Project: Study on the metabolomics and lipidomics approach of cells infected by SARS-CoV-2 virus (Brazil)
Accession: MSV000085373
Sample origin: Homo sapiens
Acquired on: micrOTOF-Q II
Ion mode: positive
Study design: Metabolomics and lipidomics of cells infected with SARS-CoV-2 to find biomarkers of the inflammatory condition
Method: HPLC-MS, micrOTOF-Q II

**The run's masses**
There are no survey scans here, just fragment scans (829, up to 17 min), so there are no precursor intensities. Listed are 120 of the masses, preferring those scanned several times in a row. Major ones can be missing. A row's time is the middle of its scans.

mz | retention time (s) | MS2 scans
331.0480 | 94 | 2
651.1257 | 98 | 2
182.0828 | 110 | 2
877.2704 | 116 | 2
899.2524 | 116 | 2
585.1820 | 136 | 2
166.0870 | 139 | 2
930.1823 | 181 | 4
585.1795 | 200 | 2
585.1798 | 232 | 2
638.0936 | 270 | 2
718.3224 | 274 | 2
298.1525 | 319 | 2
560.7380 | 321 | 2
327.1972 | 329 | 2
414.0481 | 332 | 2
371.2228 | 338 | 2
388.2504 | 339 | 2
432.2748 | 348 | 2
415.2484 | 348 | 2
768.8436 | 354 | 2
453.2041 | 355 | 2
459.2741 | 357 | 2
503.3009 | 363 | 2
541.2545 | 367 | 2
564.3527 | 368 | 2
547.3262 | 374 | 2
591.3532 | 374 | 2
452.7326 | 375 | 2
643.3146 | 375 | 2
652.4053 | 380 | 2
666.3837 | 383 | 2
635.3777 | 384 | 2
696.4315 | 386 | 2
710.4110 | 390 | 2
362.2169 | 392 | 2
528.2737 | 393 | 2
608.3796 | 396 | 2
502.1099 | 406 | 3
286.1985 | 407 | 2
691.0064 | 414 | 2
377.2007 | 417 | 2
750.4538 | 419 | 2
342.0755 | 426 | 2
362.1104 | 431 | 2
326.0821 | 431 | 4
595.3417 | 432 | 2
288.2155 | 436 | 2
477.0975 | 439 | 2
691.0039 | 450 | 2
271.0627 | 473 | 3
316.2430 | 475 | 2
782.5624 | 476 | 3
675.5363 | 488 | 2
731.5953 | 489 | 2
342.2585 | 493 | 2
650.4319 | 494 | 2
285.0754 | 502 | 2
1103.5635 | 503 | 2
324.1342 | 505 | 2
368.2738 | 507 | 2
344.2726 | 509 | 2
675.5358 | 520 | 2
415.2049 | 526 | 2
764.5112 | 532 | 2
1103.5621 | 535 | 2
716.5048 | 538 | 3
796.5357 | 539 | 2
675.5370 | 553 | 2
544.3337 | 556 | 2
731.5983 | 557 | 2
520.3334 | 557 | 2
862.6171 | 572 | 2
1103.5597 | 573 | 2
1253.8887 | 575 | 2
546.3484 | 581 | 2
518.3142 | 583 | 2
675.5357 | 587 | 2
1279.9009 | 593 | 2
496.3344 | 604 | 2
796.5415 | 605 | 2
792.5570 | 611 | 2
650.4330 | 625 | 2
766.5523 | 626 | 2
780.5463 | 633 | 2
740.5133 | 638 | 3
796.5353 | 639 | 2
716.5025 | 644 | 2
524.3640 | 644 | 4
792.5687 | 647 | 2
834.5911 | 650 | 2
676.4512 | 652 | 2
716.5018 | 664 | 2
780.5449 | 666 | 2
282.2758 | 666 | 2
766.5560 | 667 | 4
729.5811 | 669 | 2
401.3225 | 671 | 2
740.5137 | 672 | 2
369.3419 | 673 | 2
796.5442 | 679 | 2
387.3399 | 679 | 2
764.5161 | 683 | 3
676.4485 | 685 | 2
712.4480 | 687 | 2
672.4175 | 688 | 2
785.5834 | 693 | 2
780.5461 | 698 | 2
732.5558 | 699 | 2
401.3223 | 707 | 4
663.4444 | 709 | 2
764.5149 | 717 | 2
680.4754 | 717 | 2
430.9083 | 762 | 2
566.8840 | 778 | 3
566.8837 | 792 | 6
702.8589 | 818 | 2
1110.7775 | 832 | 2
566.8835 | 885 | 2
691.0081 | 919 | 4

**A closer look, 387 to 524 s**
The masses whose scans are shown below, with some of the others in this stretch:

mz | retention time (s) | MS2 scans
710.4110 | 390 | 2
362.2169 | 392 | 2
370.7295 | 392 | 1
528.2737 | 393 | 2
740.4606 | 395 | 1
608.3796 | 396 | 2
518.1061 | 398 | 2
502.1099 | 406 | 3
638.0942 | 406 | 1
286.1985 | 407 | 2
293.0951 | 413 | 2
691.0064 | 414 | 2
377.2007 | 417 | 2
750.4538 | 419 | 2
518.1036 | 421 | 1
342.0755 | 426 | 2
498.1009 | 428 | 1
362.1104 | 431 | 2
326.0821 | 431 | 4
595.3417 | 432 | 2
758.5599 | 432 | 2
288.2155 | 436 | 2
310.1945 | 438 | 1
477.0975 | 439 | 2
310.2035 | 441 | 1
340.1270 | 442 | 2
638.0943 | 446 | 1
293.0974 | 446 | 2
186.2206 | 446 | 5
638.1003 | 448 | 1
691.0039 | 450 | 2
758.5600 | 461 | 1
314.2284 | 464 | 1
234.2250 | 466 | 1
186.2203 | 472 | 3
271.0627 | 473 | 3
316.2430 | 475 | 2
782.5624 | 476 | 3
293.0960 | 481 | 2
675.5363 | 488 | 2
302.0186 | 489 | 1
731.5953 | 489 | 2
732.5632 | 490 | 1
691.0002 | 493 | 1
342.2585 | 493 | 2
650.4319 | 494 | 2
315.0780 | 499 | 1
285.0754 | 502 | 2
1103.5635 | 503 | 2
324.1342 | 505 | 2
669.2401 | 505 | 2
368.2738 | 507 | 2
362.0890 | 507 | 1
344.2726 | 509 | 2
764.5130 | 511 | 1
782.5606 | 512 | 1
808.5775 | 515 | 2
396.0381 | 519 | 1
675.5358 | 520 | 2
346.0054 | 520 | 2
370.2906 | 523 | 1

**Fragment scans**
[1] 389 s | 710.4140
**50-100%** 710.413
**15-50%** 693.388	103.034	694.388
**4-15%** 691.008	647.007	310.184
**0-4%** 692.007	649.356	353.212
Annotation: Precursor loses NH3 to 693.388.

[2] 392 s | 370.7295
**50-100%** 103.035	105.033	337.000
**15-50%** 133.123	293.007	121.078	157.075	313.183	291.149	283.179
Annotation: Small ions: 157.075 C10H9N2+, 133.123 C7H17O2+.

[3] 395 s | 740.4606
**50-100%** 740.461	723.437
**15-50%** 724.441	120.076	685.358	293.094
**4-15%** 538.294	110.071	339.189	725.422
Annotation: Precursor loses NH3 to 723.437. Candidate ion formulas, none certain: C38H66N3O11+, score 0.27.

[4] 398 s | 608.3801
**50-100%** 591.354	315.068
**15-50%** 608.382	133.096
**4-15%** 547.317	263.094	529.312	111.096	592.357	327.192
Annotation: Precursor loses NH3 to 591.354.

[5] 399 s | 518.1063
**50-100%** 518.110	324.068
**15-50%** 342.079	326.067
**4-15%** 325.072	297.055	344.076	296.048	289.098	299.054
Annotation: [M+H]+ of C24H21ClFN3O7; a weak lead is 1-hydroxymidazolam beta-glucuronide, O=C(O)C1OC(OCc2ncc3n2-c2ccc(Cl)cc2C(c2ccccc2F)=NC3)C(O)C(O)C1O or something close to it. Confidence 0.65. Likely class: Benzodiazepines.
Assigned peaks:
518.110 = precursor
342.079 = C18H14ClFN3O+

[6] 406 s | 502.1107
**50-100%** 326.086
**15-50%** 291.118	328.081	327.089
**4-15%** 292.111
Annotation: Tentatively Cc1n2c(c[n+]1C1OC(C(=O)[O-])C(O)C(O)C1O)CN=C(c1ccccc1F)c1cc(Cl)ccc1-2 (C24H21ClFN3O6, [M+H]+). Confidence 0.65.
Chance of each structure for C24H21ClFN3O6 [M+H]+:
Cc1n2c(c[n+]1C1OC(C(=O)[O-])C(O)C(O)C1O)CN=C(c1ccccc1F)c1cc(Cl)ccc1-2, p=65%
something else, p=35%
Assigned peaks:
291.118 = C20H16FO+

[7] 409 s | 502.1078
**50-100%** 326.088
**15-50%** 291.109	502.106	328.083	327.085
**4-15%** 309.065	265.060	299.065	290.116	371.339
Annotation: Candidate ion formulas, none certain: C25H21NNaO9+, score 0.08.

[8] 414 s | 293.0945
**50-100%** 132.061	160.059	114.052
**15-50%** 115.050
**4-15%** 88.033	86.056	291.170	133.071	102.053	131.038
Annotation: Ion formula probably C10H17N2O8+. A better scan would help confirm this.

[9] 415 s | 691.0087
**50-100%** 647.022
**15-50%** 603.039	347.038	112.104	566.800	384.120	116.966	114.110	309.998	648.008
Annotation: Precursor loses HNCO to 648.008, CO2 to 647.022.

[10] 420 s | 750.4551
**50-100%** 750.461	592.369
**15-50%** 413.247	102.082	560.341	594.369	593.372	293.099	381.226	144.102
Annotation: Small ions: 144.102 C7H14NO2+.

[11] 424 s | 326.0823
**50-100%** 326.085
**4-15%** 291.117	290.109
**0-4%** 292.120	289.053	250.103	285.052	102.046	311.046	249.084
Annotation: Tentatively Midazolam, Cc1ncc2n1-c1ccc(Cl)cc1C(c1ccccc1F)=NC2 (C18H13ClFN3, [M+H]+). Confidence 0.60. Likely class: Benzodiazepines.
Chance of each structure for C18H13ClFN3 [M+H]+:
Midazolam, Cc1ncc2n1-c1ccc(Cl)cc1C(c1ccccc1F)=NC2, p=60%
Cc1cc2n(n1)-c1ccc(Cl)cc1C(c1ccccc1F)=NC2 (in silico), p=4%
something else, p=36%
Assigned peaks:
326.085 = precursor
291.117 = C18H14FN3+•
290.109 = C18H13FN3+ (loss of HCl)
250.103 = C17H13FN+ (loss of CHClN2)
102.046 = C3H5FN3+

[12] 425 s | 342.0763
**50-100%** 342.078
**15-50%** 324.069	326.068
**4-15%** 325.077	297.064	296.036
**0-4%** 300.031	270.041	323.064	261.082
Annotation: [M+H]+ of C18H13ClFN3O; probably alpha-Hydroxymidazolam, OCc1ncc2n1-c1ccc(Cl)cc1C(c1ccccc1F)=NC2 or a near isomer. Confidence 0.74.
Chance of each structure for C18H13ClFN3O [M+H]+:
alpha-Hydroxymidazolam, OCc1ncc2n1-c1ccc(Cl)cc1C(c1ccccc1F)=NC2, p=43%
4-hydroxymidazolam, Cc1ncc2n1-c1ccc(Cl)cc1C(c1ccccc1F)=NC2O, p=23%
something else, p=34%
Assigned peaks:
342.078 = precursor
325.077 = C18H13ClFN3+•
324.069 = C18H12ClFN3+ (loss of H2O)
300.031 = C15H8ClFN3O+ (loss of C3H6)
297.064 = C16H12ClN3O+•
296.036 = C16H8ClFN3+ (loss of C2H6O)
270.041 = C14H9ClN3O+ (loss of C4H5F)
261.082 = C17H10FN2+ (loss of CH4ClNO)

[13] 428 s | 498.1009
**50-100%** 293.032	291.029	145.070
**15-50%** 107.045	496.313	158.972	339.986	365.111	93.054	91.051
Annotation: Small ions: 93.054 C3H9O3+.

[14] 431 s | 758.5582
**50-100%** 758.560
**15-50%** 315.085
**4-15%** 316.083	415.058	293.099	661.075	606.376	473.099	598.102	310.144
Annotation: Ion formula probably C42H81NO8P+. A better scan would help confirm this.

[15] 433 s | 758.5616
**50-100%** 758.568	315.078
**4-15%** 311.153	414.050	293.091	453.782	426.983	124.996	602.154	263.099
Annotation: Ion formula probably C42H81NO8P+.

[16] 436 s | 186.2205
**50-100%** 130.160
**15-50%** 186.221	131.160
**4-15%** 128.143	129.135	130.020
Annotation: Ion formula probably C12H28N+. A better scan would help confirm this. Confidence 0.90.
Assigned peaks:
186.221 = precursor
130.160 = C8H20N+ (loss of C4H8)
128.143 = C8H18N+ (loss of C4H10)

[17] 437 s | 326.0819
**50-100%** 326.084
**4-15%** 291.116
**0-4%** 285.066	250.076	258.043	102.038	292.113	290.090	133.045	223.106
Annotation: Tentatively Midazolam, Cc1ncc2n1-c1ccc(Cl)cc1C(c1ccccc1F)=NC2 (C18H13ClFN3, [M+H]+). Confidence 0.62.
Chance of each structure for C18H13ClFN3 [M+H]+:
Midazolam, Cc1ncc2n1-c1ccc(Cl)cc1C(c1ccccc1F)=NC2, p=62%
something else, p=38%
Assigned peaks:
326.084 = precursor
291.116 = C18H14FN3+•
133.045 = C9H6F+

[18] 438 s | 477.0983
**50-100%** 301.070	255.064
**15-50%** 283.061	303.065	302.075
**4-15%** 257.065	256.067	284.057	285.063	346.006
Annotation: [M+H]+ of C22H21ClN2O8; a weak lead is CN1C(=O)C(OC2OC(C(=O)O)C(O)C(O)C2O)N=C(c2ccccc2)c2cc(Cl)ccc21 or something close to it. Confidence 0.70.
Assigned peaks:
257.065 = C11H13O7+
255.064 = C15H11O4+

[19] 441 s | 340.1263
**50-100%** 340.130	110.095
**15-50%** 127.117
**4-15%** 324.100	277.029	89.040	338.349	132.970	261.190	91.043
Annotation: Not annotated.

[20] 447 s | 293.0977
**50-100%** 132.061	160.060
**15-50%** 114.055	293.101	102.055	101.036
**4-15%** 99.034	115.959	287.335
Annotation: Ion formula probably C10H17N2O8+. Confidence 0.89. Likely class: Carboxylic acids and derivatives. A better scan would help confirm this.
Assigned peaks:
160.060 = C6H10NO4+
114.055 = C5H8NO2+
102.055 = C4H8NO2+

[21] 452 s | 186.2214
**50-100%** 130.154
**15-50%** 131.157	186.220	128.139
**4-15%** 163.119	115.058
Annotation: Composition C12H28N+; not identified further. A better scan would help confirm this. Much of the strong signal is not assigned to this ion.

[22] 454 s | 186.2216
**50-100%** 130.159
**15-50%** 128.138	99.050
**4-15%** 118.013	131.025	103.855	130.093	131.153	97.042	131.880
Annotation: Ion formula probably C12H28N+. A better scan would help confirm this.

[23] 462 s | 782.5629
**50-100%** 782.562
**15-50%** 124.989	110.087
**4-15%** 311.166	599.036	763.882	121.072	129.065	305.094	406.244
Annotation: Ion formula probably C44H81NO8P+.

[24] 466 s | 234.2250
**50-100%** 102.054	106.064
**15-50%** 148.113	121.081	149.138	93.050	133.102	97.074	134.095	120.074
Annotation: Unknown.

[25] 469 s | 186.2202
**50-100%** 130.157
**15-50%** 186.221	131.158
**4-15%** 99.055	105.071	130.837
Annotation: Ion formula probably C12H28N+. A better scan would help confirm this. Much of the strong signal is not assigned to this ion.

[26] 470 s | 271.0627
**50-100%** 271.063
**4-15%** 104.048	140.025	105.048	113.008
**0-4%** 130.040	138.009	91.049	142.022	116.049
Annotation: [M+H]+ of C15H11ClN2O; a weak lead is Nordiazepam, OC1=Nc2ccc(Cl)cc2C(c2ccccc2)=NC1 or something close to it.

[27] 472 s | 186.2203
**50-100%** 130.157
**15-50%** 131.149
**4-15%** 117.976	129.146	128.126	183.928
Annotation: Ion formula probably C12H28N+. A better scan would help confirm this. Much of the strong signal is not assigned to this ion.

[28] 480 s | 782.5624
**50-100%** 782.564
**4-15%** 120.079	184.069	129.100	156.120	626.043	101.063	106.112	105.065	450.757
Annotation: Ion formula probably C44H81NO8P+. A better scan would help confirm this.

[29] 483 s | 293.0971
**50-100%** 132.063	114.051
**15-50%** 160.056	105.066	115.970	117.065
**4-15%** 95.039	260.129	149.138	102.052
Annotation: Composition C10H17N2O8+; not identified further. A better scan would help confirm this.

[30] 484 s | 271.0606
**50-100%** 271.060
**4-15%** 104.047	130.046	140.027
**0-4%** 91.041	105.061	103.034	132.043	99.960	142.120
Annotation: Ion formula probably C15H12ClN2O+.

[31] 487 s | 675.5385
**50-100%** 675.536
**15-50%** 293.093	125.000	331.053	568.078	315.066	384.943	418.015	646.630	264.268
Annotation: Ion formula probably C37H76N2O6P+.

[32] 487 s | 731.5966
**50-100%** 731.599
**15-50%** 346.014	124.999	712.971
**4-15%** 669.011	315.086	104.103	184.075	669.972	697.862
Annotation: Ion formula probably C41H84N2O6P+. A better scan would help confirm this.

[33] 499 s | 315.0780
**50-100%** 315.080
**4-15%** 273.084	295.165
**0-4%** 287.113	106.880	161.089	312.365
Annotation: Composition C10H16N2NaO8+; not identified further. This ion alone may not settle the call.

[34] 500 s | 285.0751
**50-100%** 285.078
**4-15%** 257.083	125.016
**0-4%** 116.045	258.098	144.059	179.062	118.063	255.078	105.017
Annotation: Precursor loses C2H8NO4P to 144.059. Small ions: 105.017 C3H5O4+.

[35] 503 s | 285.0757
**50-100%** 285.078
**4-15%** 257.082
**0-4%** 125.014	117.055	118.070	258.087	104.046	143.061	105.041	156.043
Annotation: Ion formula probably C16H14ClN2O+.

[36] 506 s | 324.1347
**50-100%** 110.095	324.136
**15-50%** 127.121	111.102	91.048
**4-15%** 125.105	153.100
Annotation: C15H21N3O3S, seen as [M+H]+; assigned to Gliclazide, Cc1ccc(S(=O)(=O)NC(=O)NN2CC3CCCC3C2)cc1. Confidence 0.93.
Chance of each structure for C15H21N3O3S [M+H]+:
Gliclazide, Cc1ccc(S(=O)(=O)NC(=O)NN2CC3CCCC3C2)cc1, p=93%
something else, p=7%
Assigned peaks:
324.136 = precursor
153.100 = C8H13N2O+ (piece *C(=O)NN1CC2CCCC2C1)
127.121 = C7H15N2+ (piece *NN1CC2CCCC2C1)
110.095 = C7H12N+ (piece *N1CC2CCCC2C1)

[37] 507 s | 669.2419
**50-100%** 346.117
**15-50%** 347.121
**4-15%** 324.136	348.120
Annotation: Comes out with scan 36, and the two masses fit one molecule, C15H21N3O3S, as [M+H]+ there and [2M+Na]+ here. Likely Gliclazide, Cc1ccc(S(=O)(=O)NC(=O)NN2CC3CCCC3C2)cc1 (C15H21N3O3S, [2M+Na]+). This ion alone may not settle the call. Confidence 0.74.

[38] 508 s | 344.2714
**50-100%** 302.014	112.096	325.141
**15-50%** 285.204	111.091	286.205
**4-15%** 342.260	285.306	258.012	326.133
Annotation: Small ions: 111.091 C6H11N2+.

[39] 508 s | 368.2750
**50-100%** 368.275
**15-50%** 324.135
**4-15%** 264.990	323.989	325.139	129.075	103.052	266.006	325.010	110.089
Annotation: Not annotated.

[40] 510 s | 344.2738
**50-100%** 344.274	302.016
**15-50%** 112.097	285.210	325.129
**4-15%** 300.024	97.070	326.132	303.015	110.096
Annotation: Small ions: 110.096 C7H12N+.

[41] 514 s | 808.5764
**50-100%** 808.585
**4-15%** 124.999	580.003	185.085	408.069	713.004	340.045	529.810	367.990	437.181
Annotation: Ion formula probably C44H84NNaO8P+. This ion alone may not settle the call.

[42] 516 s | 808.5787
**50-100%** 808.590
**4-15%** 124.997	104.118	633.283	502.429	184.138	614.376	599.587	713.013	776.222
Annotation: Ion formula probably C46H83NO8P+. A better scan would help confirm this.

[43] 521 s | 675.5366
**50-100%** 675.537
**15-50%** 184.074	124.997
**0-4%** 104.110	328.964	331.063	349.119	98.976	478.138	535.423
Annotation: Probably SM 32:1;O2, C37H75N2O6P, as [M+H]+. Confidence 0.74.
Assigned peaks:
675.537 = precursor
535.423 = C28H60N2O5P+
124.997 = C4HN2O3+

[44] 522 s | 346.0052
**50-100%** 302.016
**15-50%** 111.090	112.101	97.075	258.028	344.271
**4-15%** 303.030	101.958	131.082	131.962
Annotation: Precursor loses CO2 to 302.016.

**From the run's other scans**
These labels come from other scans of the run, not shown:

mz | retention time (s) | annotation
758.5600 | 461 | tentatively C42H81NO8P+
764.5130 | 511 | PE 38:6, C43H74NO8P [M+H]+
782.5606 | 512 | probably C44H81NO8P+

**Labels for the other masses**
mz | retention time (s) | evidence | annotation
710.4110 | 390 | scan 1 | unknown
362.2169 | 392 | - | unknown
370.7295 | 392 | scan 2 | unknown
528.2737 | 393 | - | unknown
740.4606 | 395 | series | likely an ethoxylated polymer, in a series 44.026 Da apart in neutral mass
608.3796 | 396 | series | likely an ethoxylated polymer, in a series 44.026 Da apart in neutral mass
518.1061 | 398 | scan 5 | tentatively 1-hydroxymidazolam beta-glucuronide or an isomer, C24H21ClFN3O7 [M+H]+
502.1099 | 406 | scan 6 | tentatively Cc1n2c(c[n+]1C1OC(C(=O)[O-])C(O)C(O)C1O)CN=C(c1ccccc1F)c1cc(Cl)ccc1-2, C24H21ClFN3O6 [M+H]+
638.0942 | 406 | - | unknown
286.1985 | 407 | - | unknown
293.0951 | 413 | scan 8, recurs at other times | tentatively C10H17N2O8+ (perhaps background, or a peak's tail)
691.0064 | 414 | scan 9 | unknown
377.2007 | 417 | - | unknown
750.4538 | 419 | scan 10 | unknown
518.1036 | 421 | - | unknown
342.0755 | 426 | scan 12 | likely alpha-Hydroxymidazolam or an isomer, C18H13ClFN3O [M+H]+
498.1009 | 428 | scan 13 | unknown
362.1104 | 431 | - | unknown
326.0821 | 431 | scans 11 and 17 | tentatively Midazolam, C18H13ClFN3 [M+H]+
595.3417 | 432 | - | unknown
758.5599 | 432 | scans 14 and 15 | tentatively C42H81NO8P+
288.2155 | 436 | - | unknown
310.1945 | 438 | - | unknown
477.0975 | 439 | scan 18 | tentatively CN1C(=O)C(OC2OC(C(=O)O)C(O)C(O)C2O)N=C(c2ccccc2)c2cc(Cl)ccc21 or an isomer, C22H21ClN2O8 [M+H]+
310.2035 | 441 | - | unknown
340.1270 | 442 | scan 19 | unknown
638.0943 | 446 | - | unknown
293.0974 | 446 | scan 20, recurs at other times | tentatively C10H17N2O8+ (perhaps background, or a peak's tail)
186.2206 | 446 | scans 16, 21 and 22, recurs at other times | tentatively C12H28N+ (perhaps background, or a peak's tail)
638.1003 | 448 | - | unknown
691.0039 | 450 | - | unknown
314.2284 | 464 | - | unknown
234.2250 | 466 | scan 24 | unknown
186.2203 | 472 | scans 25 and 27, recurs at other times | tentatively C12H28N+ (the spectrum may be mixed) (perhaps background, or a peak's tail)
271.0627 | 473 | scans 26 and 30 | tentatively Nordiazepam or an isomer, C15H11ClN2O [M+H]+
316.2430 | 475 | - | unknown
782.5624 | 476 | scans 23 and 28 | tentatively C44H81NO8P+
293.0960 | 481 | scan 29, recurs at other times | probably C10H17N2O8+ (perhaps background, or a peak's tail)
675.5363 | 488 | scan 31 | tentatively C37H76N2O6P+
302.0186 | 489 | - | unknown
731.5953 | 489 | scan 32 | tentatively C41H84N2O6P+
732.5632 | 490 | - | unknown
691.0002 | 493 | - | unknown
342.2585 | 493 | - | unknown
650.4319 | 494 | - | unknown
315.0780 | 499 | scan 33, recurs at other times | probably C10H16N2NaO8+ (perhaps background, or a peak's tail)
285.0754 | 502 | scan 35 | tentatively C16H14ClN2O+
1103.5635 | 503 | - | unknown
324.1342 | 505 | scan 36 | Gliclazide, C15H21N3O3S [M+H]+
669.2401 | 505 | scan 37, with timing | probably [2M+Na]+ of the molecule that gives 324.1342 (Gliclazide)
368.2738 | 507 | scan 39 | unknown
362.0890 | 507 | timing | probably [M+K]+ of the molecule that gives 324.1342 (Gliclazide)
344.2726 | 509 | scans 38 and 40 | unknown
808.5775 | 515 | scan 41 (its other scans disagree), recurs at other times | tentatively C44H84NNaO8P+ (perhaps background, or a peak's tail)
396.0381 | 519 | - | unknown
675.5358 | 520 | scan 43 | likely SM 32:1;O2, C37H75N2O6P [M+H]+
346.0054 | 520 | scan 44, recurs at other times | unknown (perhaps background, or a peak's tail)
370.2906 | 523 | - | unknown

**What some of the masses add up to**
- At 505 s, 3 masses probably come from one molecule, Gliclazide (C15H21N3O3S): 324.1342 [M+H]+, 362.0890 [M+K]+ and 669.2401 [2M+Na]+.